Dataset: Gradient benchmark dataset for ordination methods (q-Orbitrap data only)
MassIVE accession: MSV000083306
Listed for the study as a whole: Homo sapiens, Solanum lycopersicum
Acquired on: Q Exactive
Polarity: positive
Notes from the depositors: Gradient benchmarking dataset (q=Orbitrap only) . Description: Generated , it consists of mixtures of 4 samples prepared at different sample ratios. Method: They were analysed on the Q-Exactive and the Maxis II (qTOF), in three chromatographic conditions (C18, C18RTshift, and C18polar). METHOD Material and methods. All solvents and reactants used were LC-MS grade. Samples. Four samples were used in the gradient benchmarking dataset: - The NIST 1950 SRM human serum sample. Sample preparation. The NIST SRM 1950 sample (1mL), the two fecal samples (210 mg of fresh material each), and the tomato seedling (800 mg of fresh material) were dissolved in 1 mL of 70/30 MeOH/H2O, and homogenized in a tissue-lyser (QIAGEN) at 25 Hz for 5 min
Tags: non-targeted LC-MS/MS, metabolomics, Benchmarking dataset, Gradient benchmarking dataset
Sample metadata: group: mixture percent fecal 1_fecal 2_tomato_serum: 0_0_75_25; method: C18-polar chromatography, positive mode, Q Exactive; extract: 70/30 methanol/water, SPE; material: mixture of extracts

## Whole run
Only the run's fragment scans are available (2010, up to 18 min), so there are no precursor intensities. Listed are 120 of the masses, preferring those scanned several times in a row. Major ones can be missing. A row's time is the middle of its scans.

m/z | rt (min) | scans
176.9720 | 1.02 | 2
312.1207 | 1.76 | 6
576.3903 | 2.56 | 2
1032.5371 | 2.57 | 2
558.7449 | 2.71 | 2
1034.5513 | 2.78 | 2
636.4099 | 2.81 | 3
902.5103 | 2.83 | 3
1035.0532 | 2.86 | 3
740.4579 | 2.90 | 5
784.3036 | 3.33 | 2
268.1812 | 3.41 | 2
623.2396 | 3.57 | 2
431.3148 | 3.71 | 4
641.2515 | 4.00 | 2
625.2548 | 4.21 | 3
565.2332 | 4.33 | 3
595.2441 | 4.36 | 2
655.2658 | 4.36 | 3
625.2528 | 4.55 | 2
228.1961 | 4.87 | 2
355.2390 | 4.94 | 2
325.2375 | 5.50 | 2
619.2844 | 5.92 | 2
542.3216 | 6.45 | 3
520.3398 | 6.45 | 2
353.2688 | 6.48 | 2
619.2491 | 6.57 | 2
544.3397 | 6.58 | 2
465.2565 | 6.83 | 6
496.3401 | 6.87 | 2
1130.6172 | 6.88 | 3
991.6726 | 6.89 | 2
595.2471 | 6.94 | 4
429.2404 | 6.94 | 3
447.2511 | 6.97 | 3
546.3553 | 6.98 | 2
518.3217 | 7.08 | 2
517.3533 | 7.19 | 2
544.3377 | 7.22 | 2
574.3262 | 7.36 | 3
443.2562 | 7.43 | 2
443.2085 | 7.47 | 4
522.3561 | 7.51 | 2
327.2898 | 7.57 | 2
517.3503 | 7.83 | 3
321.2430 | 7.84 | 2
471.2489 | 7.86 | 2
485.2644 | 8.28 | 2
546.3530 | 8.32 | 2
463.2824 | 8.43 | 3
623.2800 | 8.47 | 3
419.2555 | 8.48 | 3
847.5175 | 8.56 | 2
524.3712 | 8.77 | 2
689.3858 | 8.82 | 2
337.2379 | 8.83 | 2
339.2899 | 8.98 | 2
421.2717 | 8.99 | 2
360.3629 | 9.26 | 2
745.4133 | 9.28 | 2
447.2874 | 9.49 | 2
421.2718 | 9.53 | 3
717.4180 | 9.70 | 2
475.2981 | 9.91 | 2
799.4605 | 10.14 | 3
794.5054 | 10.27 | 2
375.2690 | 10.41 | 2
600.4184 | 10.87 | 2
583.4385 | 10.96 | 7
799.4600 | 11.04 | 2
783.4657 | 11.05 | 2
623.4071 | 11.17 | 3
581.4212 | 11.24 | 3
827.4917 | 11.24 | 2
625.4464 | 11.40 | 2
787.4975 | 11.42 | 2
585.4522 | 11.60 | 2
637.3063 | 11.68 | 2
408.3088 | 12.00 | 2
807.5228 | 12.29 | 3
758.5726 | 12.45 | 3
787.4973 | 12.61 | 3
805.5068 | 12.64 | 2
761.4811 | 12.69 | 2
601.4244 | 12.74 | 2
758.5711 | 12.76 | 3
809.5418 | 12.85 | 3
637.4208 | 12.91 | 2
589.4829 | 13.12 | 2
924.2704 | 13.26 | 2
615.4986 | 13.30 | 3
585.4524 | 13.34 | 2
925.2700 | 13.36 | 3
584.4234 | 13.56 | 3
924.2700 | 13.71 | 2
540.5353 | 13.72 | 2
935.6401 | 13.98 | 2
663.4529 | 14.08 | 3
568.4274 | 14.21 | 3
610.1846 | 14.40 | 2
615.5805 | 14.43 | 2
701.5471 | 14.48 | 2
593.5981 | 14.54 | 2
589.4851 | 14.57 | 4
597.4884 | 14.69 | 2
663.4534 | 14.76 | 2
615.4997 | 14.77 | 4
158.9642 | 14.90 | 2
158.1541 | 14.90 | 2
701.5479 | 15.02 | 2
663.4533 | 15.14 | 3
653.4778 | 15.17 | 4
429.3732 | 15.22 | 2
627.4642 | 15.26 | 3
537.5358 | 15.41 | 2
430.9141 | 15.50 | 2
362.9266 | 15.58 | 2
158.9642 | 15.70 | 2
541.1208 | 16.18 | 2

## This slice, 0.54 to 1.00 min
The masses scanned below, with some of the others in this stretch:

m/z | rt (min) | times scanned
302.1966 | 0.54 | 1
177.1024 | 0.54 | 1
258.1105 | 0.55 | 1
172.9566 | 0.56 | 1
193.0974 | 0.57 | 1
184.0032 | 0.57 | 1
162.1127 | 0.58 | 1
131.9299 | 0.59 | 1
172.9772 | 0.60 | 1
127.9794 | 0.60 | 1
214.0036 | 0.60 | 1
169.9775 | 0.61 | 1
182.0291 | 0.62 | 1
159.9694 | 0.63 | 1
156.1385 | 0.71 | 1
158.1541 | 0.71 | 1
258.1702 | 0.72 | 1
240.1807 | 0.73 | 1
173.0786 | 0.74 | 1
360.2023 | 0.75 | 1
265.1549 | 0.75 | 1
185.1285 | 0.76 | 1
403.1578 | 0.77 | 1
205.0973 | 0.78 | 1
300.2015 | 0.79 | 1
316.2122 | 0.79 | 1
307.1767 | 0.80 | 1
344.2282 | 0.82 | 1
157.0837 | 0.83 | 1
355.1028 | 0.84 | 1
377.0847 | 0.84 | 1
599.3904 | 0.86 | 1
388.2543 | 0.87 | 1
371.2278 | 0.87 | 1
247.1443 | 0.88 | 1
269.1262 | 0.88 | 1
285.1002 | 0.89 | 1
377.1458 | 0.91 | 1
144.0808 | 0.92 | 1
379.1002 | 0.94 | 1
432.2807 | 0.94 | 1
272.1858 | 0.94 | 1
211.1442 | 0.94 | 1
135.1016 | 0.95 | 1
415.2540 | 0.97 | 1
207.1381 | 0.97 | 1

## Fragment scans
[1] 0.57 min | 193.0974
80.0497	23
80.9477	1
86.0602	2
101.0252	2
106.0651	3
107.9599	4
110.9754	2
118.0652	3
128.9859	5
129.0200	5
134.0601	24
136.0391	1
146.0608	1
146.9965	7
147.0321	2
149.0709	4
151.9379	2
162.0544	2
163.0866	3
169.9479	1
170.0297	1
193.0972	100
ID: [M+H]+ of C10H12N2O2; best candidate, uncertain: 3-Hydroxycotinine, CN1C(=O)C(O)CC1c1cccnc1.
Possible structures for C10H12N2O2 [M+H]+ (probability):
- 3-Hydroxycotinine, CN1C(=O)C(O)CC1c1cccnc1 61%
- CC1c2cnccc2C(O)C(=O)N1C (in silico) 4%
- none of these 35%
Fragment ions:
- 80.0497 = C5H6N+
- 86.0602 = C4H8NO+
- 106.0651 = C7H8N+ loss of C3H5NO2
- 118.0652 = C8H8N+ loss of C2H5NO2
- 134.0601 = C8H8NO+ loss of C2H5NO
- 136.0391 = C7H6NO2+ loss of C3H7N
- 146.0608 = C9H8NO+ loss of CH5NO
- 149.0709 = C8H9N2O+ loss of C2H4O
- 162.0544 = C9H8NO2+ loss of CH5N
- 163.0866 = C9H11N2O+ loss of CH2O
- 193.0972 = C10H13N2O2+ (precursor)

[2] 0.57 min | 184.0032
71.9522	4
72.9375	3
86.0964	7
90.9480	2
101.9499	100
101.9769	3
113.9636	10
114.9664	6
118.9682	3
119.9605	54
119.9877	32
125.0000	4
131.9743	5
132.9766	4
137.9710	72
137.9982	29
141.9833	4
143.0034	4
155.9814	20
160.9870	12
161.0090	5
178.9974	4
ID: Reads as inorganic or metal-containing ion.

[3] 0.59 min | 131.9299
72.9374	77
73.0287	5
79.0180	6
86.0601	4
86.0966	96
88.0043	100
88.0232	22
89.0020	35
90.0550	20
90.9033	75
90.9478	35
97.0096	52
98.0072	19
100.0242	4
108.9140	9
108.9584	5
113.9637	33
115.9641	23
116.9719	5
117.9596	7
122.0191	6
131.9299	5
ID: Likely iron adduct ion: FeC2H3NCl+.

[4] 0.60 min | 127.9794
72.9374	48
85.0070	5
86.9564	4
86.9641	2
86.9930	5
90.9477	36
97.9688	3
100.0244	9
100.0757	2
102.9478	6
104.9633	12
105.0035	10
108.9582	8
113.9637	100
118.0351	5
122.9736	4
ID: Reads as inorganic or metal-containing ion.

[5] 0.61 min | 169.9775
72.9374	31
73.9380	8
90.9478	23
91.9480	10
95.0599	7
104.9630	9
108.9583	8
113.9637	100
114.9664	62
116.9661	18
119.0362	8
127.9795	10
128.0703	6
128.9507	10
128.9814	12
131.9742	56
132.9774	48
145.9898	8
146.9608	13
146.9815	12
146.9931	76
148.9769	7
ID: Reads as inorganic or metal-containing ion.

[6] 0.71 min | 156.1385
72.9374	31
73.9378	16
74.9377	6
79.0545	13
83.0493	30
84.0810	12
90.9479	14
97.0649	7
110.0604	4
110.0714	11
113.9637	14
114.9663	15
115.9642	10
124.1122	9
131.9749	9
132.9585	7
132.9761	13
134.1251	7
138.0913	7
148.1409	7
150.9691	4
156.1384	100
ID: Best ion formula, uncertain: C9H18NO+.

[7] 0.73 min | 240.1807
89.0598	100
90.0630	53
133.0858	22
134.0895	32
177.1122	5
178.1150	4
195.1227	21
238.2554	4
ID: Likely 3,6,9,12-Tetraoxatetradecan-1-ol, CCOCCOCCOCCOCCO (C10H22O5, [M+NH4]+).
Possible structures for C10H22O5 [M+NH4]+ (probability):
- 3,6,9,12-Tetraoxatetradecan-1-ol, CCOCCOCCOCCOCCO 74%
- none of these 26%
Fragment ions:
- 89.0598 = C4H9O2+
- 177.1122 = C8H17O4+
- 195.1227 = C8H19O5+ loss of C2H7N

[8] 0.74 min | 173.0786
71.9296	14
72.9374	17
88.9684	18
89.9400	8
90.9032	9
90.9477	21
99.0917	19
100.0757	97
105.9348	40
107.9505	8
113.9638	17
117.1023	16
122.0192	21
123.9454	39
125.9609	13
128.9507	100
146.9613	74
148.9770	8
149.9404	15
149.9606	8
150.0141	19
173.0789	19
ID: Reads as inorganic or metal-containing ion.

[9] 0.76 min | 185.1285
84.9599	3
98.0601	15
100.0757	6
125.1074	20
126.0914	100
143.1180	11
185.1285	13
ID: Likely N-[3-(2-oxopyrrolidin-1-yl)propyl]acetamide, CC(=O)NCCCN1CCCC1=O (C9H16N2O2, [M+H]+). Class: Pyrrolidines.
Possible structures for C9H16N2O2 [M+H]+ (probability):
- N-[3-(2-oxopyrrolidin-1-yl)propyl]acetamide, CC(=O)NCCCN1CCCC1=O 77%
- none of these 23%
Fragment ions:
- 98.0601 = C5H8NO+ loss of C4H9NO
- 100.0757 = C5H10NO+ loss of C4H7NO
- 125.1074 = C7H13N2+ loss of C2H4O2
- 126.0914 = C7H12NO+ (piece *CCCN1CCCC1=O)
- 143.1180 = C7H15N2O+ loss of C2H2O
- 185.1285 = C9H17N2O2+ (precursor)

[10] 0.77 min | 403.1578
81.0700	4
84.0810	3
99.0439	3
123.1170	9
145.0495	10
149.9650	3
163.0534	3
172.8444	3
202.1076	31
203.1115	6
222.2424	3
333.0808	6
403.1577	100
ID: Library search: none. No confident formula. Low-mass fragments fit 145.0495 C6H9O4+, 123.1170 C9H15+, 99.0439 C5H7O2+, 84.0810 C5H10N+, 81.0700 C6H9+.

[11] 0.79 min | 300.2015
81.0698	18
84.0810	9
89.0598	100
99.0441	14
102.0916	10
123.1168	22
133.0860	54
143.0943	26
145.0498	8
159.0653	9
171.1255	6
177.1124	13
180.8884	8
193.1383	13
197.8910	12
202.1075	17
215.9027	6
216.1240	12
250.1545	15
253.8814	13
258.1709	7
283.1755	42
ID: Best ion formula, uncertain: C12H30NO7+. A better scan would help confirm this.
Fragment ions:
- 81.0698 = C6H9+
- 89.0598 = C4H9O2+
- 99.0441 = C5H7O2+
- 123.1168 = C9H15+
- 133.0860 = C6H13O3+
- 145.0498 = C6H9O4+
- 159.0653 = C7H11O4+
- 202.1075 = C9H16NO4+
- 216.1240 = C10H18NO4+
- 283.1755 = C12H27O7+ loss of NH3

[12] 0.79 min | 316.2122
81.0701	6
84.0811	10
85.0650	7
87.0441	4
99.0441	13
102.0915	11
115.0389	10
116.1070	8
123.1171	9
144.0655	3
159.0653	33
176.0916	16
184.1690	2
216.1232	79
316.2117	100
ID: [M+H]+ of C16H29NO5; best candidate, uncertain: COC(=O)CCC(=O)OCCN1C(C)(C)CC(O)CC1(C)C.
Possible structures for C16H29NO5 [M+H]+ (probability):
- COC(=O)CCC(=O)OCCN1C(C)(C)CC(O)CC1(C)C 65%
- C=C(CC(=O)OC)OOCCN1C(C)(C)CC(O)CC1(C)C 6%
- COC(=O)CCC(=O)OCCN1C(C)(C)CCC(O)C1(C)C 3%
- none of these 26%
Fragment ions:
- 81.0701 = C6H9+
- 84.0811 = C5H10N+
- 85.0650 = C5H9O+
- 87.0441 = C4H7O2+
- 99.0441 = C5H7O2+
- 102.0915 = C5H12NO+
- 115.0389 = C5H7O3+
- 116.1070 = C6H14NO+
- 123.1171 = C9H15+
- 159.0653 = C7H11O4+
- 176.0916 = C7H14NO4+
- 216.1232 = C10H18NO4+
- 316.2117 = C16H30NO5+ (precursor)

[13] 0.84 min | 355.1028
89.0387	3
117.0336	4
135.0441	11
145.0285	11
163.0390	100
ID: [M+H]+ of Chlorogenic Acid (C16H18O9); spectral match. O=C(C=Cc1ccc(O)c(O)c1)OC1CC(O)(C(=O)O)CC(O)C1O Alternative with the same formula: Cryptochlorogenic acid (O=C(C=Cc1ccc(O)c(O)c1)OC1C(O)CC(O)(C(=O)O)CC1O).
Fragment ions:
- 89.0387 = C7H5+
- 117.0336 = C8H5O+
- 135.0441 = C8H7O2+
- 145.0285 = C9H5O2+
- 163.0390 = C9H7O3+

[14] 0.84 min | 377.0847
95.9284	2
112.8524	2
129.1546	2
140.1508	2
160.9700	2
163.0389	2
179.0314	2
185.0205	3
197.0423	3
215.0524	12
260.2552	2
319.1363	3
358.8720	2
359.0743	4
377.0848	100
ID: Appears at about the same time as scan 13, and the two masses fit one molecule, C16H18O9, as [M+H]+ there and [M+Na]+ here. Likely Chlorogenic Acid, O=C(C=Cc1ccc(O)c(O)c1)OC1CC(O)(C(=O)O)CC(O)C1O (C16H18O9, [M+Na]+).
Possible structures for C16H18O9 [M+Na]+ (probability):
- Chlorogenic Acid, O=C(C=Cc1ccc(O)c(O)c1)OC1CC(O)(C(=O)O)CC(O)C1O 70%
- Cryptochlorogenic acid, O=C(C=Cc1ccc(O)c(O)c1)OC1C(O)CC(O)(C(=O)O)CC1O 5%
- 1-Caffeoylquinic acid, O=C(C=Cc1ccc(O)c(O)c1)OC1(C(=O)O)CC(O)C(O)C(O)C1 3%
- none of these 22%
Fragment ions:
- 163.0389 = C9H7O3+ caffeoyl acylium
- 179.0314 = C7H8NaO4+
- 185.0205 = C9H6NaO3+
- 197.0423 = C7H10NaO5+
- 215.0524 = C7H12NaO6+
- 359.0743 = C16H16NaO8+ loss of H2O
- 377.0848 = C16H18NaO9+ (precursor)

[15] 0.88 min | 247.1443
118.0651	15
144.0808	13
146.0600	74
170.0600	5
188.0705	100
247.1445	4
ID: Ion formula C14H19N2O2+; adduct and structure open.
Fragment ions:
- 118.0651 = C8H8N+
- 144.0808 = C10H10N+
- 146.0600 = C9H8NO+
- 170.0600 = C11H8NO+
- 188.0705 = C11H10NO2+ loss of C3H9N
- 247.1445 = C14H19N2O2+ (precursor)

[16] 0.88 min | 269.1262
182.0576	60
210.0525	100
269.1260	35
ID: Likely Hypaphorine, C[N+](C)(C)C(Cc1c[nH]c2ccccc12)C(=O)O (C14H18N2O2, [M+Na]+).
Possible structures (probability):
- Hypaphorine, C[N+](C)(C)C(Cc1c[nH]c2ccccc12)C(=O)O as [M+Na]+ 81%
- 3-(1H-indol-3-yl)-2-(propylamino)propanoic acid, CCCNC(Cc1c[nH]c2ccccc12)C(=O)O as [M+Na]+ 7%
- none of these 12%
Fragment ions:
- 182.0576 = C10H9NNaO+ loss of C4H9NO
- 210.0525 = C11H9NNaO2+ loss of C3H9N
- 269.1260 = C14H18N2NaO2+ (precursor)

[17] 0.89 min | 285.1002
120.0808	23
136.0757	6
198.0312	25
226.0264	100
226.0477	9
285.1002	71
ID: Elutes with scan 16, and together they fit one molecule, C14H18N2O2, as [M+Na]+ there and [M+K]+ here. So this ion is probably C14H18KN2O2+.
Fragment ions:
- 120.0808 = C8H10N+
- 136.0757 = C8H10NO+
- 198.0312 = C10H9KNO+ loss of C4H9NO
- 226.0264 = C11H9KNO2+ loss of C3H9N
- 285.1002 = C14H18KN2O2+ (precursor)

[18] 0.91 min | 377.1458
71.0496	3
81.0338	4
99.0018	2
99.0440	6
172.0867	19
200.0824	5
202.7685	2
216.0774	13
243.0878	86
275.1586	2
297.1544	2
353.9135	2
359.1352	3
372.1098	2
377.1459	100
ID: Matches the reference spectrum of Riboflavin. Formula C17H20N4O6, ion [M+H]+, structure Cc1cc2nc3c(=O)[nH]c(=O)nc-3n(CC(O)C(O)C(O)CO)c2cc1C.
Fragment ions:
- 71.0496 = C4H7O+
- 81.0338 = C5H5O+
- 99.0440 = C5H7O2+
- 172.0867 = C10H10N3+
- 200.0824 = C11H10N3O+
- 216.0774 = C11H10N3O2+
- 243.0878 = C12H11N4O2+ (piece *n1c2nc(=O)[nH]c(=O)c-2nc2cc(C)c(C)cc21)
- 359.1352 = C17H19N4O5+ loss of H2O
- 377.1459 = C17H21N4O6+ (precursor)

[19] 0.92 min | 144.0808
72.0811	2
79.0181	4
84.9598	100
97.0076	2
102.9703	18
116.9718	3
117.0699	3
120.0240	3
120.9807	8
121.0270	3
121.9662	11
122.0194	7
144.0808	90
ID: Best ion formula, uncertain: C10H10N+. Much of the strong signal is not assigned to this ion.

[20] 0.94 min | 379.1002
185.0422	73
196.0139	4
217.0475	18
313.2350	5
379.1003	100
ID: Ion C16H20NaO9+, likely [M+Na]+ of C16H20O9; structure open.
Fragment ions:
- 185.0422 = C6H10NaO5+
- 217.0475 = C10H10NaO4+
- 379.1003 = C16H20NaO9+ (precursor)

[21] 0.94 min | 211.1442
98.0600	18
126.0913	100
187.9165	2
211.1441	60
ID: [M+H]+ of C11H18N2O2; best candidate, uncertain: 1-[3-(2-oxopyrrolidin-1-yl)propyl]pyrrolidin-2-one, O=C1CCCN1CCCN1CCCC1=O.
Possible structures for C11H18N2O2 [M+H]+ (probability):
- 1-[3-(2-oxopyrrolidin-1-yl)propyl]pyrrolidin-2-one, O=C1CCCN1CCCN1CCCC1=O 62%
- none of these 38%
Fragment ions:
- 98.0600 = C5H8NO+
- 126.0913 = C7H12NO+ loss of C4H7NO
- 211.1441 = C11H19N2O2+ (precursor)

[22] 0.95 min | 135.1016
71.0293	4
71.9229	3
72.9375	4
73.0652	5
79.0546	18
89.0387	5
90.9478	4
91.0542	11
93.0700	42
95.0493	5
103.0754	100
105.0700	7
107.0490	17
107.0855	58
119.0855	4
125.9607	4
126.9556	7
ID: [M+H]+ of C6H14O3; best candidate, uncertain: Diglyme, COCCOCCOC.

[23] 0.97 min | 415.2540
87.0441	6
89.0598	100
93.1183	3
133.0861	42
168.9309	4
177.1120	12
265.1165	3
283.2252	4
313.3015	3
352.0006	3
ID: Nonaethylene glycol, OCCOCCOCCOCCOCCOCCOCCOCCOCCO; C18H38O10, [M+H]+. No standard was run.
Possible structures for C18H38O10 [M+H]+ (probability):
- Nonaethylene glycol, OCCOCCOCCOCCOCCOCCOCCOCCOCCO 91%
- none of these 9%
Fragment ions:
- 87.0441 = C4H7O2+
- 89.0598 = C4H9O2+ (piece *CCOCCO)
- 133.0861 = C6H13O3+ (piece *CCOCCOCCO)
- 177.1120 = C8H17O4+ (piece *CCOCCOCCOCCO)

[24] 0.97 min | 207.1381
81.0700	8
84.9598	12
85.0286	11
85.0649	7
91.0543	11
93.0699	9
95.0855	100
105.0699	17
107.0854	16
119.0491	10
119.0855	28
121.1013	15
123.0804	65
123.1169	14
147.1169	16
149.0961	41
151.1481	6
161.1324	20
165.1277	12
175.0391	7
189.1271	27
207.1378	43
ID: Ion formula C13H19O2+; adduct and structure open.
Possible structures for C13H18O2 [M+H]+ (probability):
- 4-Oxo-b-ionone, CC(=O)C=CC1=C(C)C(=O)CCC1(C)C 8%
- 3,5,5-trimethyl-4-[(E)-3-oxobut-1-enyl]cyclohex-2-en-1-one, CC(=O)C=CC1C(C)=CC(=O)CC1(C)C 5%
- none of these 87%
Fragment ions:
- 81.0700 = C6H9+
- 85.0286 = C4H5O2+
- 85.0649 = C5H9O+
- 91.0543 = C7H7+
- 93.0699 = C7H9+
- 95.0855 = C7H11+
- 105.0699 = C8H9+
- 107.0854 = C8H11+
- 119.0491 = C8H7O+ loss of C5H12O
- 119.0855 = C9H11+ loss of C4H8O2
- 123.0804 = C8H11O+ loss of C5H8O
- 123.1169 = C9H15+ loss of C4H4O2
- 147.1169 = C11H15+ loss of C2H4O2
- 149.0961 = C10H13O+ loss of C3H6O
- 151.1481 = C11H19+ loss of C2O2
- 161.1324 = C12H17+ loss of CH2O2
- 165.1277 = C11H17O+ loss of C2H2O
- 189.1271 = C13H17O+ loss of H2O
- 207.1378 = C13H19O2+ (precursor)

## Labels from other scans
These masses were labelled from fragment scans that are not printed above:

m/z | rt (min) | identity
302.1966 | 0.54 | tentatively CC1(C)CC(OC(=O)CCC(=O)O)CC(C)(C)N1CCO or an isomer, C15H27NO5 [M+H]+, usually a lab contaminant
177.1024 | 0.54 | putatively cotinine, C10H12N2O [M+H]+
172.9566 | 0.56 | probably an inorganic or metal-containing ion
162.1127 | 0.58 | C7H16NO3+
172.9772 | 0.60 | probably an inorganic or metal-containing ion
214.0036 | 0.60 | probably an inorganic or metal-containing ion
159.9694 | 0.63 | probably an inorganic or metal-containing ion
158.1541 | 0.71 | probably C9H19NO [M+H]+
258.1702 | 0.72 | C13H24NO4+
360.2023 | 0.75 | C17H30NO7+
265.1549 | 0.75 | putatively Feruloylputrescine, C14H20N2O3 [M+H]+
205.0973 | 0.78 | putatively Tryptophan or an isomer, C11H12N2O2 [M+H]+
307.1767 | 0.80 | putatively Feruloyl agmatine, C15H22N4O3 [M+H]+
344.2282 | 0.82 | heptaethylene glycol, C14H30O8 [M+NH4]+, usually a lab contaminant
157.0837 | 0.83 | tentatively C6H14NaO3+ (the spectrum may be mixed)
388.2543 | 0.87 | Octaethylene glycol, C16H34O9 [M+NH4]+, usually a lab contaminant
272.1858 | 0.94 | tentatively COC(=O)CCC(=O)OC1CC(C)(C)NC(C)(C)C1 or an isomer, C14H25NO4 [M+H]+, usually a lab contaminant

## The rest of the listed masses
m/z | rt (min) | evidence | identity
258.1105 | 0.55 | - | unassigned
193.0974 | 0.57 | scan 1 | tentatively 3-Hydroxycotinine, C10H12N2O2 [M+H]+
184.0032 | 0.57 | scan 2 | probably an inorganic or metal-containing ion
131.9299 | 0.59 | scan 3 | probably an iron adduct ion
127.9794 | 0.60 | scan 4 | probably an inorganic or metal-containing ion
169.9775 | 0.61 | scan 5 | probably an inorganic or metal-containing ion
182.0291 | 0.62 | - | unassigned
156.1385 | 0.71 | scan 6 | tentatively C9H18NO+
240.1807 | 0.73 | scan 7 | likely 3,6,9,12-Tetraoxatetradecan-1-ol, C10H22O5 [M+NH4]+, usually a lab contaminant
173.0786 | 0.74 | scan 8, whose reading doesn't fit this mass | unassigned
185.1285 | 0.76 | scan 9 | likely N-[3-(2-oxopyrrolidin-1-yl)propyl]acetamide, C9H16N2O2 [M+H]+
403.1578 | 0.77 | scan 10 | unassigned
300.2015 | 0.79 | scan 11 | tentatively C12H30NO7+
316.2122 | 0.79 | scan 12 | tentatively COC(=O)CCC(=O)OCCN1C(C)(C)CC(O)CC1(C)C, C16H29NO5 [M+H]+, usually a lab contaminant
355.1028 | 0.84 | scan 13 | putatively Chlorogenic Acid or an isomer, C16H18O9 [M+H]+
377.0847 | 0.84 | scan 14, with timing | probably [M+Na]+ of the molecule that gives 355.1028 (putatively Chlorogenic Acid or an isomer)
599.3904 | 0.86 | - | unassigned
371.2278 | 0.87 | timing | probably [M+H]+ of the molecule that gives 388.2543 (Octaethylene glycol), usually a lab contaminant
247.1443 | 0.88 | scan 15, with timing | probably [M+H]+ of the molecule that gives 269.1262 (likely Hypaphorine)
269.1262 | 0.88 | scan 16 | likely Hypaphorine, C14H18N2O2 [M+Na]+
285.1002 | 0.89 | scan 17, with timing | probably [M+K]+ of the molecule that gives 269.1262 (likely Hypaphorine)
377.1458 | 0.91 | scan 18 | putatively Riboflavin, C17H20N4O6 [M+H]+
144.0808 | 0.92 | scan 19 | tentatively C10H10N+ (the spectrum may be mixed)
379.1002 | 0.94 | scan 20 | probably C16H20O9 [M+Na]+
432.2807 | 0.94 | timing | probably [M+NH4]+ of the molecule that gives 415.2540 (Nonaethylene glycol), usually a lab contaminant
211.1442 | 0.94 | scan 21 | tentatively 1-[3-(2-oxopyrrolidin-1-yl)propyl]pyrrolidin-2-one, C11H18N2O2 [M+H]+
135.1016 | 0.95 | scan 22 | tentatively Diglyme, C6H14O3 [M+H]+, usually a lab contaminant
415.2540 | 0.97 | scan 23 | Nonaethylene glycol, C18H38O10 [M+H]+, usually a lab contaminant
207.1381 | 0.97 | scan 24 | C13H19O2+

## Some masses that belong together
- At 0.84 min, 2 masses probably come from one molecule, putatively Chlorogenic Acid or an isomer (C16H18O9): 355.1028 [M+H]+ and 377.0847 [M+Na]+.
- At 0.87 min, 2 masses probably come from one molecule, Octaethylene glycol (C16H34O9), usually a lab contaminant: 388.2543 [M+NH4]+ and 371.2278 [M+H]+.
- At 0.88 min, 3 masses probably come from one molecule, likely Hypaphorine (C14H18N2O2): 269.1262 [M+Na]+, 247.1443 [M+H]+ and 285.1002 [M+K]+.
- At 0.97 min, 2 masses probably come from one molecule, Nonaethylene glycol (C18H38O10), usually a lab contaminant: 415.2540 [M+H]+ and 432.2807 [M+NH4]+.